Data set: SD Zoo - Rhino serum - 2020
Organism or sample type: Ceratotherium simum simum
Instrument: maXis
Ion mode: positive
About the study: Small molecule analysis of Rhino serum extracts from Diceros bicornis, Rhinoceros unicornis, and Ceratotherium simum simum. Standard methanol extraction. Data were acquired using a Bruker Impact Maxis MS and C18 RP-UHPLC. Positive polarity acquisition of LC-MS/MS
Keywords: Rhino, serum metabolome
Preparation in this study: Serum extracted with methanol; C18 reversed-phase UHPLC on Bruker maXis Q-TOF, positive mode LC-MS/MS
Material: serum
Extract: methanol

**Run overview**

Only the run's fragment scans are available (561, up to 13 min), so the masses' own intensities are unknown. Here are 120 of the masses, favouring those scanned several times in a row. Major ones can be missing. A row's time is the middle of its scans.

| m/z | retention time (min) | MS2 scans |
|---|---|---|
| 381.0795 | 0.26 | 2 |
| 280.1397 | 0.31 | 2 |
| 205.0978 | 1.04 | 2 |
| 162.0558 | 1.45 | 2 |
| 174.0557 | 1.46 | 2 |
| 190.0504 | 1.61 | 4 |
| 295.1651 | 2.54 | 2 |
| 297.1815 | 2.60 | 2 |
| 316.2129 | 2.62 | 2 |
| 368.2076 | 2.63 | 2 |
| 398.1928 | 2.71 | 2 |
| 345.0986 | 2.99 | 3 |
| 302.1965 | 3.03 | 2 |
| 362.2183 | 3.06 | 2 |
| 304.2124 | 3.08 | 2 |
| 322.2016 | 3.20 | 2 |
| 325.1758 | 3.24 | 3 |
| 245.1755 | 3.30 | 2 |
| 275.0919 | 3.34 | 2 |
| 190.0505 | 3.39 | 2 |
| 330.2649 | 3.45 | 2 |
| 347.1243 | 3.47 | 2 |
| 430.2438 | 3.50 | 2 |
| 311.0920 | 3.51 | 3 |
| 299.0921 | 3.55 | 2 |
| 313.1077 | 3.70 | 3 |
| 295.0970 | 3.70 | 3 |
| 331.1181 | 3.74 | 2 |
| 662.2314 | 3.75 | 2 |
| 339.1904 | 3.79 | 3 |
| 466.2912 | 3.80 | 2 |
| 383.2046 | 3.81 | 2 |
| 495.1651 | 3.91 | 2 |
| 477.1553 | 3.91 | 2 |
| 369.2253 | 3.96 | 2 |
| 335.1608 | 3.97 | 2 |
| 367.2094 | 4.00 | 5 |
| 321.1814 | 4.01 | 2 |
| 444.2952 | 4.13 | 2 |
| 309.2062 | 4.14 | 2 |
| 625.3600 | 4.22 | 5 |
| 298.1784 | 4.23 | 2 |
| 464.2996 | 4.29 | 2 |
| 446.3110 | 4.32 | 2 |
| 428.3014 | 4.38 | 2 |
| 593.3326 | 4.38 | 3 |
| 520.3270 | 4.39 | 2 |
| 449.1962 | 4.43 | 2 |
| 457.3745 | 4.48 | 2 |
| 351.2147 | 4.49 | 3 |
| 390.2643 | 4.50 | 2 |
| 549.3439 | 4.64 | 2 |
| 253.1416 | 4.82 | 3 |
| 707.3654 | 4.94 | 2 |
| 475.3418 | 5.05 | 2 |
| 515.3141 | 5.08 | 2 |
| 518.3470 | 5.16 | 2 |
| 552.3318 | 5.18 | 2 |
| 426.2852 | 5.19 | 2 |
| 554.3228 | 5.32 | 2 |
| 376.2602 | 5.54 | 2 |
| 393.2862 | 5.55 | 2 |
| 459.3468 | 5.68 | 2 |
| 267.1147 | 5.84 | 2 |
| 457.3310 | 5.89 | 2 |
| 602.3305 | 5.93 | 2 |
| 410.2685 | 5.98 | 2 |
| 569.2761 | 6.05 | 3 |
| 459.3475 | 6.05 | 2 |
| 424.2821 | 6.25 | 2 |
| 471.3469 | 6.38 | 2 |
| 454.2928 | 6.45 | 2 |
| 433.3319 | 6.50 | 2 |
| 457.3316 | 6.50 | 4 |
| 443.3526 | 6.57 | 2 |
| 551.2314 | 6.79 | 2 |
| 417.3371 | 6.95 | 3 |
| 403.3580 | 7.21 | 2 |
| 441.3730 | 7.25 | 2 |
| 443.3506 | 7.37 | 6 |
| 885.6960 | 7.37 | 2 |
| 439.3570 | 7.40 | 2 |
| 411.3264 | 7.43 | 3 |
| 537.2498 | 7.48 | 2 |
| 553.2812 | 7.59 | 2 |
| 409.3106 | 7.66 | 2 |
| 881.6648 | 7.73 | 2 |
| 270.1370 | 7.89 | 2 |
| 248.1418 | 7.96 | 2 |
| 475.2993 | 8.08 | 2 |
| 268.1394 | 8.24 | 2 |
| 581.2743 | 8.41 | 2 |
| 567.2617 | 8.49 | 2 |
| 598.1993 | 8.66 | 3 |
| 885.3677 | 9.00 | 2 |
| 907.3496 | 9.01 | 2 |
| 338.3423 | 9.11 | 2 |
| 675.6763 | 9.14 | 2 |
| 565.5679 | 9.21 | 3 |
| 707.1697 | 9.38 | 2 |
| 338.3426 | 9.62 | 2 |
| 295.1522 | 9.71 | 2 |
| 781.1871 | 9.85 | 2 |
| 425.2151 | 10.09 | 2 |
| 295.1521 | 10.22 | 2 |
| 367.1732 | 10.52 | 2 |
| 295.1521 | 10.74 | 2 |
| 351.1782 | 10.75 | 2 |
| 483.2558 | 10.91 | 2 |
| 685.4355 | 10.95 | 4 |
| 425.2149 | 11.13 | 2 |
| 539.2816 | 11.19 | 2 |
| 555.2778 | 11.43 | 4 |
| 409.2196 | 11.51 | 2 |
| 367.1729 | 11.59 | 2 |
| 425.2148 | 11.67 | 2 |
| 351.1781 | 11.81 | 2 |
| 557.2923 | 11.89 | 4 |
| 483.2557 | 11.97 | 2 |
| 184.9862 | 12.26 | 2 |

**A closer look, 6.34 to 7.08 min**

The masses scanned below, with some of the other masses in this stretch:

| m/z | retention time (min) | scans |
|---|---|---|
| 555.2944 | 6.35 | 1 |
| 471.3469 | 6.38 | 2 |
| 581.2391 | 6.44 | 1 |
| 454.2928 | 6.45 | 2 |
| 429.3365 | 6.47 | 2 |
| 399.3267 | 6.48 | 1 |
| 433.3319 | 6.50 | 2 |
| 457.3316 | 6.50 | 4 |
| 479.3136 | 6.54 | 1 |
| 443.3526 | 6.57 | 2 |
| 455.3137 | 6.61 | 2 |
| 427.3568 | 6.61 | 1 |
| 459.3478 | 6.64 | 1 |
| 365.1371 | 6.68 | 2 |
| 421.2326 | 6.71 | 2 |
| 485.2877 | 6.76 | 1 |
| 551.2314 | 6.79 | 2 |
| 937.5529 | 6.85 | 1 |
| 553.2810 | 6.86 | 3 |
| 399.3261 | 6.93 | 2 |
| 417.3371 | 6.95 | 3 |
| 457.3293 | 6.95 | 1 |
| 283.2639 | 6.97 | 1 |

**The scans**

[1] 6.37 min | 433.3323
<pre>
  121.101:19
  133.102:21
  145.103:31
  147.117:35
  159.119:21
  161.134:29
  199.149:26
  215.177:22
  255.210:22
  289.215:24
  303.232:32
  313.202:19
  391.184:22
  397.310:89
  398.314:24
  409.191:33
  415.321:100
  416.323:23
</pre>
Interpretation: Composition C27H45O4+; not identified further.

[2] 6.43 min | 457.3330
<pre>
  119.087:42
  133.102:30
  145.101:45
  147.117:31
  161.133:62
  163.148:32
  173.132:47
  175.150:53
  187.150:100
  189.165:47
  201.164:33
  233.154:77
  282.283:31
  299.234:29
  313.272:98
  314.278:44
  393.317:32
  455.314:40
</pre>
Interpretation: Likely formula C29H44O4 ([M+H]+, ion C29H45O4+). (p = 0.83).
Chance of each structure for C29H44O4 [M+H]+: 30-Norhederagenin, C=C1CCC2(C(=O)O)CCC3(C)C(=CCC4C5(C)CCC(O)C(C)(CO)C5CCC43C)C2C1: 0.13 | CC1CCCC2(C(=O)O)CCC3(C)C(=CCC4C5(C)CC(O)C(=O)C(C)(C)C5CCC43C)C12: 0.04 | something else: 0.83
Assigned peaks: 119.087 C9H11+ | 133.102 C10H13+ | 145.101 C11H13+ | 147.117 C11H15+ | 161.133 C12H17+ | 175.150 C13H19+ | 187.150 C14H19+ | 189.165 C14H21+ | 201.164 C15H21+ | 233.154 C15H21O2+ | 393.317 C28H41O+

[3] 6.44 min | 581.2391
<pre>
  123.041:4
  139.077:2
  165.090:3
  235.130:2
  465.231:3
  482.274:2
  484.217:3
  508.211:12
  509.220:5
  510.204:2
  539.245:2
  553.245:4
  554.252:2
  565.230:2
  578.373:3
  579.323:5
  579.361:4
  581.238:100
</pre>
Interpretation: Precursor loses CO to 553.245.

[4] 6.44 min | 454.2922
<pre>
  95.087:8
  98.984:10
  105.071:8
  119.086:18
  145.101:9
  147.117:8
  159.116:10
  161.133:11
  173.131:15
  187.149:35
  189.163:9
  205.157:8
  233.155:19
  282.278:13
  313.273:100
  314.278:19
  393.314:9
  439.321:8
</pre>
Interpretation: Lipid: LPE 16:0 (C21H44NO7P, [M+H]+). Branching and the place of the chain on the backbone are not determined.
Assigned peaks: 95.087 C7H11+ | 98.984 H4O4P+ | 105.071 C8H9+ | 119.086 C9H11+ | 147.117 C11H15+ | 161.133 C12H17+ | 187.149 C14H19+ | 233.155 C15H21O2+

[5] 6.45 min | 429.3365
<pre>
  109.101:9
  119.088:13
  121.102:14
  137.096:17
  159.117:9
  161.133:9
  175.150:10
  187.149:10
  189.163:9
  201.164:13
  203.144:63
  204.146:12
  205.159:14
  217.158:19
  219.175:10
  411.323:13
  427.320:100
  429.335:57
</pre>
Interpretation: Fragments with one fitting formula: 161.133 C12H17+, 159.117 C12H15+, 121.102 C9H13+, 109.101 C8H13+.

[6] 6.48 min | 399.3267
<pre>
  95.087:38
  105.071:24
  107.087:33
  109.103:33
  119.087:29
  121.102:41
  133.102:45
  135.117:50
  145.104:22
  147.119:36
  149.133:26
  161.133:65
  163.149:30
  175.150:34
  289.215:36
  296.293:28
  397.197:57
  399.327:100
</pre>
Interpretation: Composition C27H43O2+; not identified further. (p = 0.98). Class: Steroids and steroid derivatives.
Assigned peaks: 95.087 C7H11+ | 105.071 C8H9+ | 107.087 C8H11+ | 119.087 C9H11+ | 121.102 C9H13+ | 133.102 C10H13+ | 135.117 C10H15+ | 147.119 C11H15+ | 149.133 C11H17+ | 161.133 C12H17+ | 163.149 C12H19+ | 175.150 C13H19+ | 399.327 C27H43O2+ precursor

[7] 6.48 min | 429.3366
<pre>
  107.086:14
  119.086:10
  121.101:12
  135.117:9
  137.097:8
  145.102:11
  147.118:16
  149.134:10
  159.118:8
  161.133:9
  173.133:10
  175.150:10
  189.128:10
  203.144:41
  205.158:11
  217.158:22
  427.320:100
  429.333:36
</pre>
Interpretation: Likely formula C28H44O3 ([M+H]+, ion C28H45O3+).

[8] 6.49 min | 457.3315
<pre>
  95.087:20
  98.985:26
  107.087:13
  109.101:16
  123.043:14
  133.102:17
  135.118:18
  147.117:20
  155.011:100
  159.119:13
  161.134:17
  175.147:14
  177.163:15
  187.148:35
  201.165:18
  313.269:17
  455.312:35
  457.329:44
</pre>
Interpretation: Best ion formula, uncertain: C29H45O4+. This scan alone may not settle the call.

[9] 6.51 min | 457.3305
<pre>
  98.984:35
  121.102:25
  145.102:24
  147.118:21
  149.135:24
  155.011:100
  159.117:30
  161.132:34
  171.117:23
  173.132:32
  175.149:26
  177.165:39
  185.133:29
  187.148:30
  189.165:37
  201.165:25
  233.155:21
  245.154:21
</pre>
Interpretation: Best ion formula, uncertain: C29H45O4+. (p = 0.78).
Assigned peaks: 121.102 C9H13+ | 145.102 C11H13+ | 147.118 C11H15+ | 171.117 C13H15+ | 175.149 C13H19+ | 177.165 C13H21+ | 185.133 C14H17+ | 189.165 C14H21+ | 201.165 C15H21+ | 233.155 C15H21O2+ | 245.154 C16H21O2+

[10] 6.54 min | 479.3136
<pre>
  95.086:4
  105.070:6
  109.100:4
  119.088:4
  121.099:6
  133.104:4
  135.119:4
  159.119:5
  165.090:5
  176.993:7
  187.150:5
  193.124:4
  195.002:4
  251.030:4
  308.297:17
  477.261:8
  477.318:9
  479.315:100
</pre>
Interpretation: Comes out with scan 2, and together they fit one molecule, C29H44O4, as [M+H]+ there and [M+Na]+ here. So this ion is probably C29H44NaO4+.

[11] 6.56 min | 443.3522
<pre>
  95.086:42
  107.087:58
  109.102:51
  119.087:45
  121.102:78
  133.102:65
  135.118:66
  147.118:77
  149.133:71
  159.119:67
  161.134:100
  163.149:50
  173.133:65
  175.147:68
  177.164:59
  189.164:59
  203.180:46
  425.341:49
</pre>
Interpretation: Level 3: related to the [M+H-H2O]+ ion of arjunic acid, CC1(C)CCC2(C(=O)O)CCC3(C)C(=CCC4C5(C)CC(O)C(O)C(C)(C)C5CCC43C)C2C1O, with -CO (-27.9949 Da). That gives C29H47O3+. The scaffold is a hypothesis.
Assigned peaks: 95.086 C7H11+ | 107.087 C8H11+ | 109.102 C8H13+ | 119.087 C9H11+ | 121.102 C9H13+ | 133.102 C10H13+ | 135.118 C10H15+ | 147.118 C11H15+ | 149.133 C11H17+ | 159.119 C12H15+ | 161.134 C12H17+ | 163.149 C12H19+ | 173.133 C13H17+ | 189.164 C14H21+ | 203.180 C15H23+

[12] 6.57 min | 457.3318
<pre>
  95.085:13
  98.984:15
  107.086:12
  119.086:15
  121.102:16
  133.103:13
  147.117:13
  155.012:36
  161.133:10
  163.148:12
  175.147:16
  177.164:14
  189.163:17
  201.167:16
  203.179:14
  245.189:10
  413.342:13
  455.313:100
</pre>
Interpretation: Best ion formula, uncertain: C29H45O4+. This scan alone may not settle the call.

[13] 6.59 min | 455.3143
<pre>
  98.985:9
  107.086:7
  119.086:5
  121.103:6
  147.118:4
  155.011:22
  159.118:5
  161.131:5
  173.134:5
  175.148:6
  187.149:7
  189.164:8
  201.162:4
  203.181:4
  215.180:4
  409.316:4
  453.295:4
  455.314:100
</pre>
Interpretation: Fragments with one fitting formula: 173.134 C13H17+, 159.118 C12H15+, 147.118 C11H15+, 121.103 C9H13+, 119.086 C9H11+, 107.086 C8H11+.

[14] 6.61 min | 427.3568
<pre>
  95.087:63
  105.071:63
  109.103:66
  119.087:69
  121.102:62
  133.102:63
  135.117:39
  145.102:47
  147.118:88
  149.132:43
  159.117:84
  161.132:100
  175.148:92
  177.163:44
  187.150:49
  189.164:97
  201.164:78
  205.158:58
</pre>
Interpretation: Composition C29H47O2+; not identified further. (p = 1.00).
Assigned peaks: 95.087 C7H11+ | 105.071 C8H9+ | 109.103 C8H13+ | 119.087 C9H11+ | 121.102 C9H13+ | 133.102 C10H13+ | 135.117 C10H15+ | 145.102 C11H13+ | 147.118 C11H15+ | 159.117 C12H15+ | 175.148 C13H19+ | 187.150 C14H19+ | 189.164 C14H21+ | 201.164 C15H21+

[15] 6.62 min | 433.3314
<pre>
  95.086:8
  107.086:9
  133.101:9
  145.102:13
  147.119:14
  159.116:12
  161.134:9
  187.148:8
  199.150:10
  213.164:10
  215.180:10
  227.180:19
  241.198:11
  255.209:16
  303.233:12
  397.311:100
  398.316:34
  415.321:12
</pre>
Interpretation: C27H46O5, seen as [M+H-H2O]+. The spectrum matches trihydroxycholestanoic acid, CC(CCCC(C)C1CCC2C3C(O)CC4CC(O)CCC4(C)C3CC(O)C12C)C(=O)O (MSI level 2). Class: Steroids and steroid derivatives.
Assigned peaks: 95.086 C7H11+ | 107.086 C8H11+ | 145.102 C11H13+ | 161.134 C12H17+ | 187.148 C14H19+ | 199.150 C15H19+ | 213.164 C16H21+ | 215.180 C16H23+ | 227.180 C17H23+ | 241.198 C18H25+ | 303.233 C20H31O2+ | 397.311 C27H41O2+

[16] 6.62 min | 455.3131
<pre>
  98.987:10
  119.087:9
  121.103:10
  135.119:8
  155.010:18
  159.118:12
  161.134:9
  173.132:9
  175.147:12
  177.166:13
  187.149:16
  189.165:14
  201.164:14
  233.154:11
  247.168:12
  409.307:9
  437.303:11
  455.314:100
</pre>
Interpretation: Composition C27H44NaO4+; not identified further. Another ion of the same compound would help confirm this. (p = 0.98).
Assigned peaks: 119.087 C9H11+ | 121.103 C9H13+ | 159.118 C12H15+ | 161.134 C12H17+ | 177.166 C13H21+ | 187.149 C14H19+ | 189.165 C14H21+ | 201.164 C15H21+ | 247.168 C14H24NaO2+ | 437.303 C27H42NaO3+ | 455.314 C27H44NaO4+ precursor

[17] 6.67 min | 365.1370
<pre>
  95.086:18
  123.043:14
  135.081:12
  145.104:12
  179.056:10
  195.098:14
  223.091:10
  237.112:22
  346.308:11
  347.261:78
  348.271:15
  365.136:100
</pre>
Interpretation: Best ion formula, uncertain: C20H22NaO5+.

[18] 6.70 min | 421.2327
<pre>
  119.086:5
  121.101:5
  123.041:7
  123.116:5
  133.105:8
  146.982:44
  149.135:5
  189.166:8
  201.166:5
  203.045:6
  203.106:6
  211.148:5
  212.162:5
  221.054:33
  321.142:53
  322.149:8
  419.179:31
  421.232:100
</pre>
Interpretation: Fragments with one fitting formula: 121.101 C9H13+, 119.086 C9H11+.

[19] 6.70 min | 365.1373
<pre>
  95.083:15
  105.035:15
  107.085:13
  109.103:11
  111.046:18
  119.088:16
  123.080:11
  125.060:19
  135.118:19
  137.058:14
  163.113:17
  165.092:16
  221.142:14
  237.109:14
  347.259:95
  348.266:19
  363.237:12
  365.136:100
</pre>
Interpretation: Fragments with one fitting formula: 163.113 C11H15O+, 135.118 C10H15+, 107.085 C8H11+.

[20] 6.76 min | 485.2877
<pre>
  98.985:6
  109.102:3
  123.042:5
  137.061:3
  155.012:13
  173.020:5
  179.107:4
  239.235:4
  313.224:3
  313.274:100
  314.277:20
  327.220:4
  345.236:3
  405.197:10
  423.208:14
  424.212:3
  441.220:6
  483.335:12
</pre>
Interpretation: Probably LPG 16:0, C22H45O9P, as [M+H]+. This scan alone may not settle the call. (p = 0.71).
Assigned peaks: 98.985 H4O4P+ | 179.107 C11H15O2+ | 313.274 C19H37O3+

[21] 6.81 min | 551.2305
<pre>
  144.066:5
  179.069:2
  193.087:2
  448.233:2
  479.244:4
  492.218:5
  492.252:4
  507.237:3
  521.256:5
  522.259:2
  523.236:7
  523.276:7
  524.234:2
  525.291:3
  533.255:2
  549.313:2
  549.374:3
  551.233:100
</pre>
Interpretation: Precursor loses CO to 523.236. Fragments with one fitting formula: 144.066 C6H10NO3+.

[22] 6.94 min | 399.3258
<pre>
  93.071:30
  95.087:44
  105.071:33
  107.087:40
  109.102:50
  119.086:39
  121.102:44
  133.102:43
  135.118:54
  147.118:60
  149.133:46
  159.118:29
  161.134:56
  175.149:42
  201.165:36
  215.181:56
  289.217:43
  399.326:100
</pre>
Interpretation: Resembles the [M+H-H2O]+ spectrum of 26-Hydroxycholesterol (CC(CO)CCCC(C)C1CCC2C3CC=C4CC(O)CCC4(C)C3CCC12C, m/z 385.3465); the precursor differs by +O -H2. That gives C27H43O2+. Probably CH2 oxidized to a carbonyl; the site is not known.
Assigned peaks: 95.087 C7H11+ | 105.071 C8H9+ | 107.087 C8H11+ | 109.102 C8H13+ | 119.086 C9H11+ | 121.102 C9H13+ | 133.102 C10H13+ | 135.118 C10H15+ | 147.118 C11H15+ | 149.133 C11H17+ | 159.118 C12H15+ | 161.134 C12H17+ | 175.149 C13H19+ | 201.165 C15H21+ | 215.181 C16H23+ | 289.217 C19H29O2+ | 399.326 C27H43O2+ precursor

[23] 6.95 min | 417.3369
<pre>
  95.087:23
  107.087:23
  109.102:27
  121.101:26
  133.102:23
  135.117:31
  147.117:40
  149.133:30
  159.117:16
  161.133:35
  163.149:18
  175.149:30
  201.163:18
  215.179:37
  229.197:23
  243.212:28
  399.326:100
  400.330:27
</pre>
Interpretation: Composition C27H45O3+; not identified further. (p = 1.00). Class: Steroids and steroid derivatives.
Assigned peaks: 95.087 C7H11+ | 107.087 C8H11+ | 109.102 C8H13+ | 121.101 C9H13+ | 133.102 C10H13+ | 135.117 C10H15+ | 147.117 C11H15+ | 149.133 C11H17+ | 159.117 C12H15+ | 161.133 C12H17+ | 163.149 C12H19+ | 175.149 C13H19+ | 229.197 C17H25+ | 243.212 C18H27+ | 399.326 C27H43O2+

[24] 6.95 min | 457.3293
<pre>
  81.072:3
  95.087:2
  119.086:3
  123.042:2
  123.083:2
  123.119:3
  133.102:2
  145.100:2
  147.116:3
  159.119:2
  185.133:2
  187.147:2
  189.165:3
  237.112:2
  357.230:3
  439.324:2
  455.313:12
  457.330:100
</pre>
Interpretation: Fragments with one fitting formula: 133.102 C10H13+, 119.086 C9H11+, 95.087 C7H11+.

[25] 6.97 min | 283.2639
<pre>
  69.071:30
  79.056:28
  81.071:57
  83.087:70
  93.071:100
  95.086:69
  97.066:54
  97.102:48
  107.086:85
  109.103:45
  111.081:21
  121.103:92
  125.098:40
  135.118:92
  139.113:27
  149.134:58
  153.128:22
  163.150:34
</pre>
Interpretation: Likely formula C18H34O2 ([M+H]+, ion C18H35O2+). (p = 0.86). Class: Fatty Acyls.
Assigned peaks: 69.071 C5H9+ | 81.071 C6H9+ | 83.087 C6H11+ | 93.071 C7H9+ | 95.086 C7H11+ | 97.066 C6H9O+ | 97.102 C7H13+ | 107.086 C8H11+ | 109.103 C8H13+ | 111.081 C7H11O+ | 121.103 C9H13+ | 135.118 C10H15+ | 139.113 C9H15O+ | 149.134 C11H17+ | 153.128 C10H17O+

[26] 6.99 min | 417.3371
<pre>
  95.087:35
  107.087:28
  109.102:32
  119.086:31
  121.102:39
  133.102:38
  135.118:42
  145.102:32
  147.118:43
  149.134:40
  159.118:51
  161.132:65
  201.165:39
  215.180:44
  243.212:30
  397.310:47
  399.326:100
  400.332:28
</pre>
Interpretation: Composition C27H45O3+; not identified further. (p = 0.99). Class: Steroids and steroid derivatives.
Chance of each structure: 3beta,12alpha-Dihydroxy-5beta-cholestan-26-oic acid, CC(CCCC(C)C1CCC2C3CCC4CC(O)CCC4(C)C3CC(O)C12C)C(=O)O as [M+H-H2O]+: 0.07 | 3beta,7beta-Dihydroxy-5beta-cholestan-26-oic acid, CC(CCCC(C)C1CCC2C3C(O)CC4CC(O)CCC4(C)C3CCC12C)C(=O)O as [M+H-H2O]+: 0.05 | 3-hydroxy-5-cholestenoic acid, CC(CCCC(C)C1CCC2C3CC=C4CC(O)CCC4(C)C3CCC12C)C(=O)O as [M+H]+: 0.05 | something else: 0.83
Assigned peaks: 95.087 C7H11+ | 107.087 C8H11+ | 109.102 C8H13+ | 119.086 C9H11+ | 121.102 C9H13+ | 133.102 C10H13+ | 135.118 C10H15+ | 145.102 C11H13+ | 147.118 C11H15+ | 149.134 C11H17+ | 159.118 C12H15+ | 201.165 C15H21+ | 215.180 C16H23+ | 243.212 C18H27+

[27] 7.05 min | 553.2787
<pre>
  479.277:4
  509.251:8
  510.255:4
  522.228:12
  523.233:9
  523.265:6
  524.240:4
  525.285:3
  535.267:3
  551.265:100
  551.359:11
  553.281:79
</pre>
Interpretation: No annotation.

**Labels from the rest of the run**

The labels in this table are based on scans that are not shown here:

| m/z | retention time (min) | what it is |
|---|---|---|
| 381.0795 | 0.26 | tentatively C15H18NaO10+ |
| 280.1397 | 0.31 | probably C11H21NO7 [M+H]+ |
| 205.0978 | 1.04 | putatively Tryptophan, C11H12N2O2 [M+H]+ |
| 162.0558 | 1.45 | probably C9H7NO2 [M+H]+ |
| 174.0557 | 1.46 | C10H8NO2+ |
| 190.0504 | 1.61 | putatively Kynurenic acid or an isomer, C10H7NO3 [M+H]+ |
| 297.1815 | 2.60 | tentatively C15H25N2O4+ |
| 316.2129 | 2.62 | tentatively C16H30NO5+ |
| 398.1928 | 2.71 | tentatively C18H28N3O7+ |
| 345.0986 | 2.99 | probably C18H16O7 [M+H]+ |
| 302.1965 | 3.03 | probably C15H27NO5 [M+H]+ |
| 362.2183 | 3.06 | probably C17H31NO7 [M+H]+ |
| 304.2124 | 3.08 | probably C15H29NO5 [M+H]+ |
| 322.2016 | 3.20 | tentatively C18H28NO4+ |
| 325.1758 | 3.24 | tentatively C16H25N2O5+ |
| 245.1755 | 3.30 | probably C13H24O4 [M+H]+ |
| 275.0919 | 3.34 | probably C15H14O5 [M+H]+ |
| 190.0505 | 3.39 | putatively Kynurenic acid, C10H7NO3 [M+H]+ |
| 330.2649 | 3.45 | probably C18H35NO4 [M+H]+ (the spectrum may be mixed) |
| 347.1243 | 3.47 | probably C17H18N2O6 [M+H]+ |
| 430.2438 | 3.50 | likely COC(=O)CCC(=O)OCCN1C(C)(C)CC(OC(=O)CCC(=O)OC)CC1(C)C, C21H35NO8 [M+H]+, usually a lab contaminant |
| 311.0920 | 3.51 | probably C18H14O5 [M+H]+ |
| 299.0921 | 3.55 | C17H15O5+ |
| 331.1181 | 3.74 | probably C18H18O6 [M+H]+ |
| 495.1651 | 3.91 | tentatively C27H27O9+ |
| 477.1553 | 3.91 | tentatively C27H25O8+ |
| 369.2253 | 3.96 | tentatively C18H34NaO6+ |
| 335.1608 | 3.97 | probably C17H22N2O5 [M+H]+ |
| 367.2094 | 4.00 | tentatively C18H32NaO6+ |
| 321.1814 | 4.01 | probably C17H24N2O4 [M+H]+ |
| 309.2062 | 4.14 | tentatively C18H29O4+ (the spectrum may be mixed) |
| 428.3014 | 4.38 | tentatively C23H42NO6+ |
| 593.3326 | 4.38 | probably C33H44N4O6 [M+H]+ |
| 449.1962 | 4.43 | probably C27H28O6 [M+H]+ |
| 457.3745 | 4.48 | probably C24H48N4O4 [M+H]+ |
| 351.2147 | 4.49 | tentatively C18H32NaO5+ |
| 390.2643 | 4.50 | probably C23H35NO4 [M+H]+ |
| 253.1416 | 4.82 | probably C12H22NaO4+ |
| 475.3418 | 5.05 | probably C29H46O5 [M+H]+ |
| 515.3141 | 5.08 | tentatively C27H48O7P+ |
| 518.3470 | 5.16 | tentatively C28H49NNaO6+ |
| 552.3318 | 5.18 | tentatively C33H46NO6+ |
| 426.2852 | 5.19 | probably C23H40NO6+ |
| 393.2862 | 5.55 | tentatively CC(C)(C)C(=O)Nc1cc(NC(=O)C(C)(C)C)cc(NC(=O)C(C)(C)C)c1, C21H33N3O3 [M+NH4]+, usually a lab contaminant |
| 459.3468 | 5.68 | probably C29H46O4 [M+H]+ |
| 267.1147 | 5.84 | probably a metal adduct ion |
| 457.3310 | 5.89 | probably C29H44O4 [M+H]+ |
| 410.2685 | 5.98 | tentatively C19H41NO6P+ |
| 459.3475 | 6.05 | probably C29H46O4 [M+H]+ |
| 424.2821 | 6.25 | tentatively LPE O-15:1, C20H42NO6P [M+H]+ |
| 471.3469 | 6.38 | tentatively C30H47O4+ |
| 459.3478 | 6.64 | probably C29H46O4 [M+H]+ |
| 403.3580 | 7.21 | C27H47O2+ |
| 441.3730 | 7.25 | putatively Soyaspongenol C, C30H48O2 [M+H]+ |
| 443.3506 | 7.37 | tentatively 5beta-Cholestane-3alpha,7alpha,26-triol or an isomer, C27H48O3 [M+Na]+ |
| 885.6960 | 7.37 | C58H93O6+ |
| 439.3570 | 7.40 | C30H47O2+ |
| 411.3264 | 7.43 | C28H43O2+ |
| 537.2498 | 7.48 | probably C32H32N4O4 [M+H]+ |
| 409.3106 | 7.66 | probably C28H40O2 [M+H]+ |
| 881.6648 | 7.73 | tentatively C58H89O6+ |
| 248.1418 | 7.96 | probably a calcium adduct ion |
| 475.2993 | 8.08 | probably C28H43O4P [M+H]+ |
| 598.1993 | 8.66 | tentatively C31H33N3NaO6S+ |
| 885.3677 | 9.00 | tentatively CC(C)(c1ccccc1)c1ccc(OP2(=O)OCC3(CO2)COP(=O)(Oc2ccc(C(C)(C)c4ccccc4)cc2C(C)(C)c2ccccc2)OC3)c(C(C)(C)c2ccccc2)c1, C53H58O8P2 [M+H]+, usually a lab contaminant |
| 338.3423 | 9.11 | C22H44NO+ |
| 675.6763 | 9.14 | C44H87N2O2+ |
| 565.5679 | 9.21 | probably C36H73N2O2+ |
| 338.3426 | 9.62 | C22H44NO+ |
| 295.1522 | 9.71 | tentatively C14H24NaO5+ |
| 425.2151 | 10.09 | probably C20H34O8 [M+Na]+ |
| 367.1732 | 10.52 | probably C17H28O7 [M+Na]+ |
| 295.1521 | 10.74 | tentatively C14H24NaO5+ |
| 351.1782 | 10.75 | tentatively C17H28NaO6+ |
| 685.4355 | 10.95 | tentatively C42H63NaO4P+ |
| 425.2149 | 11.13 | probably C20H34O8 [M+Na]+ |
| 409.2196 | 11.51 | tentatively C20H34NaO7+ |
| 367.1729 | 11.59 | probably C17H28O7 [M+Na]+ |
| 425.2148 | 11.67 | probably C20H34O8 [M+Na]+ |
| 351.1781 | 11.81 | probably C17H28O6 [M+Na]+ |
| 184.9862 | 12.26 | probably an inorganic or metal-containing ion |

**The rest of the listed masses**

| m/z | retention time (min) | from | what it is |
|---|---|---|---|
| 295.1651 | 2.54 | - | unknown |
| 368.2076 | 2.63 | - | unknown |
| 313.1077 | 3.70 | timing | probably [M+H-H2O]+ of the molecule that gives 331.1181 (C18H18O6) |
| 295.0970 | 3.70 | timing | probably [M+H-2H2O]+ of the molecule that gives 331.1181 (C18H18O6) |
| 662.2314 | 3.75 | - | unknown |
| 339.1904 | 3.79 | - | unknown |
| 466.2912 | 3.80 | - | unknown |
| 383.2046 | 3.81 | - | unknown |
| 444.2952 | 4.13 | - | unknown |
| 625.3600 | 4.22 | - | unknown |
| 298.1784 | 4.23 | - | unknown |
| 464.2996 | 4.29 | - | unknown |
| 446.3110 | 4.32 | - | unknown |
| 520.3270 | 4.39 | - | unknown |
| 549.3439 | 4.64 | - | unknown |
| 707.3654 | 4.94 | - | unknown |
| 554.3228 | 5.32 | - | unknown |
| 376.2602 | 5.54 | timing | probably [M+H]+ of the molecule that gives 393.2862 (C21H33N3O3), usually a lab contaminant |
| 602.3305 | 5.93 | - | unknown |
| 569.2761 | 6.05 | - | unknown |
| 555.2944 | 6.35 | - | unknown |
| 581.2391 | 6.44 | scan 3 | unknown |
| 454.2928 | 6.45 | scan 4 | LPE 16:0, C21H44NO7P [M+H]+ |
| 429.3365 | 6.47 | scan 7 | probably C28H44O3 [M+H]+ |
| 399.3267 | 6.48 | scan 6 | C27H43O2+ |
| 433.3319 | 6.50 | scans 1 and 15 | putatively trihydroxycholestanoic acid, C27H46O5 [M+H-H2O]+ |
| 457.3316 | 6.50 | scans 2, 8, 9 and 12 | probably C29H44O4 [M+H]+ |
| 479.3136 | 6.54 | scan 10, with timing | probably [M+Na]+ of the molecule that gives 457.3316 (C29H44O4) |
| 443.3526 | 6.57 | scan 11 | C29H47O3+ |
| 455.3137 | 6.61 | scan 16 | probably C27H44NaO4+ |
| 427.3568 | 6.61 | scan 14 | C29H47O2+ |
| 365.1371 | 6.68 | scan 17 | tentatively C20H22NaO5+ |
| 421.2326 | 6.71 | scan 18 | unknown |
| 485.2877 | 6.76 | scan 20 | likely LPG 16:0, C22H45O9P [M+H]+ |
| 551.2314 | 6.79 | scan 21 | unknown |
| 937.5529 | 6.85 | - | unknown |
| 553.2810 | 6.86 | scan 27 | unknown |
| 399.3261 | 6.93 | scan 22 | C27H43O2+ |
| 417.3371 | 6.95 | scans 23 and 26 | C27H45O3+ |
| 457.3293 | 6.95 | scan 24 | unknown |
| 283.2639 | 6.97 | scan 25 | probably C18H34O2 [M+H]+ |
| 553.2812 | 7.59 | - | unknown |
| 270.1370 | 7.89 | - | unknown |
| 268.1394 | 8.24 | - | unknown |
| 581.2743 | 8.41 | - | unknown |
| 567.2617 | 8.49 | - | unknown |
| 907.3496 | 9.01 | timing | probably [M+Na]+ of the molecule that gives 885.3677 (C53H58O8P2), usually a lab contaminant |
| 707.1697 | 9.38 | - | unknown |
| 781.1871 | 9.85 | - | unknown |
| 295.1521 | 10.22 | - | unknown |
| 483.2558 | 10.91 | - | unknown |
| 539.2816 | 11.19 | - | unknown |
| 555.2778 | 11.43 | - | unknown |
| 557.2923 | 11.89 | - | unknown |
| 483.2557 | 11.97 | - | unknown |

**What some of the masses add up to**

- At 3.74 min, 3 masses probably come from one molecule, C18H18O6: 331.1181 [M+H]+, 313.1077 [M+H-H2O]+ and 295.0970 [M+H-2H2O]+.
- At 5.55 min, 2 masses probably come from one molecule, tentatively CC(C)(C)C(=O)Nc1cc(NC(=O)C(C)(C)C)cc(NC(=O)C(C)(C)C)c1 (C21H33N3O3), usually a lab contaminant: 393.2862 [M+NH4]+ and 376.2602 [M+H]+.
- At 6.50 min, 2 masses probably come from one molecule, C29H44O4: 457.3316 [M+H]+ and 479.3136 [M+Na]+.
- At 9.00 min, 2 masses probably come from one molecule, tentatively CC(C)(c1ccccc1)c1ccc(OP2(=O)OCC3(CO2)COP(=O)(Oc2ccc(C(C)(C)c4ccccc4)cc2C(C)(C)c2ccccc2)OC3)c(C(C)(C)c2ccccc2)c1 (C53H58O8P2), usually a lab contaminant: 885.3677 [M+H]+ and 907.3496 [M+Na]+.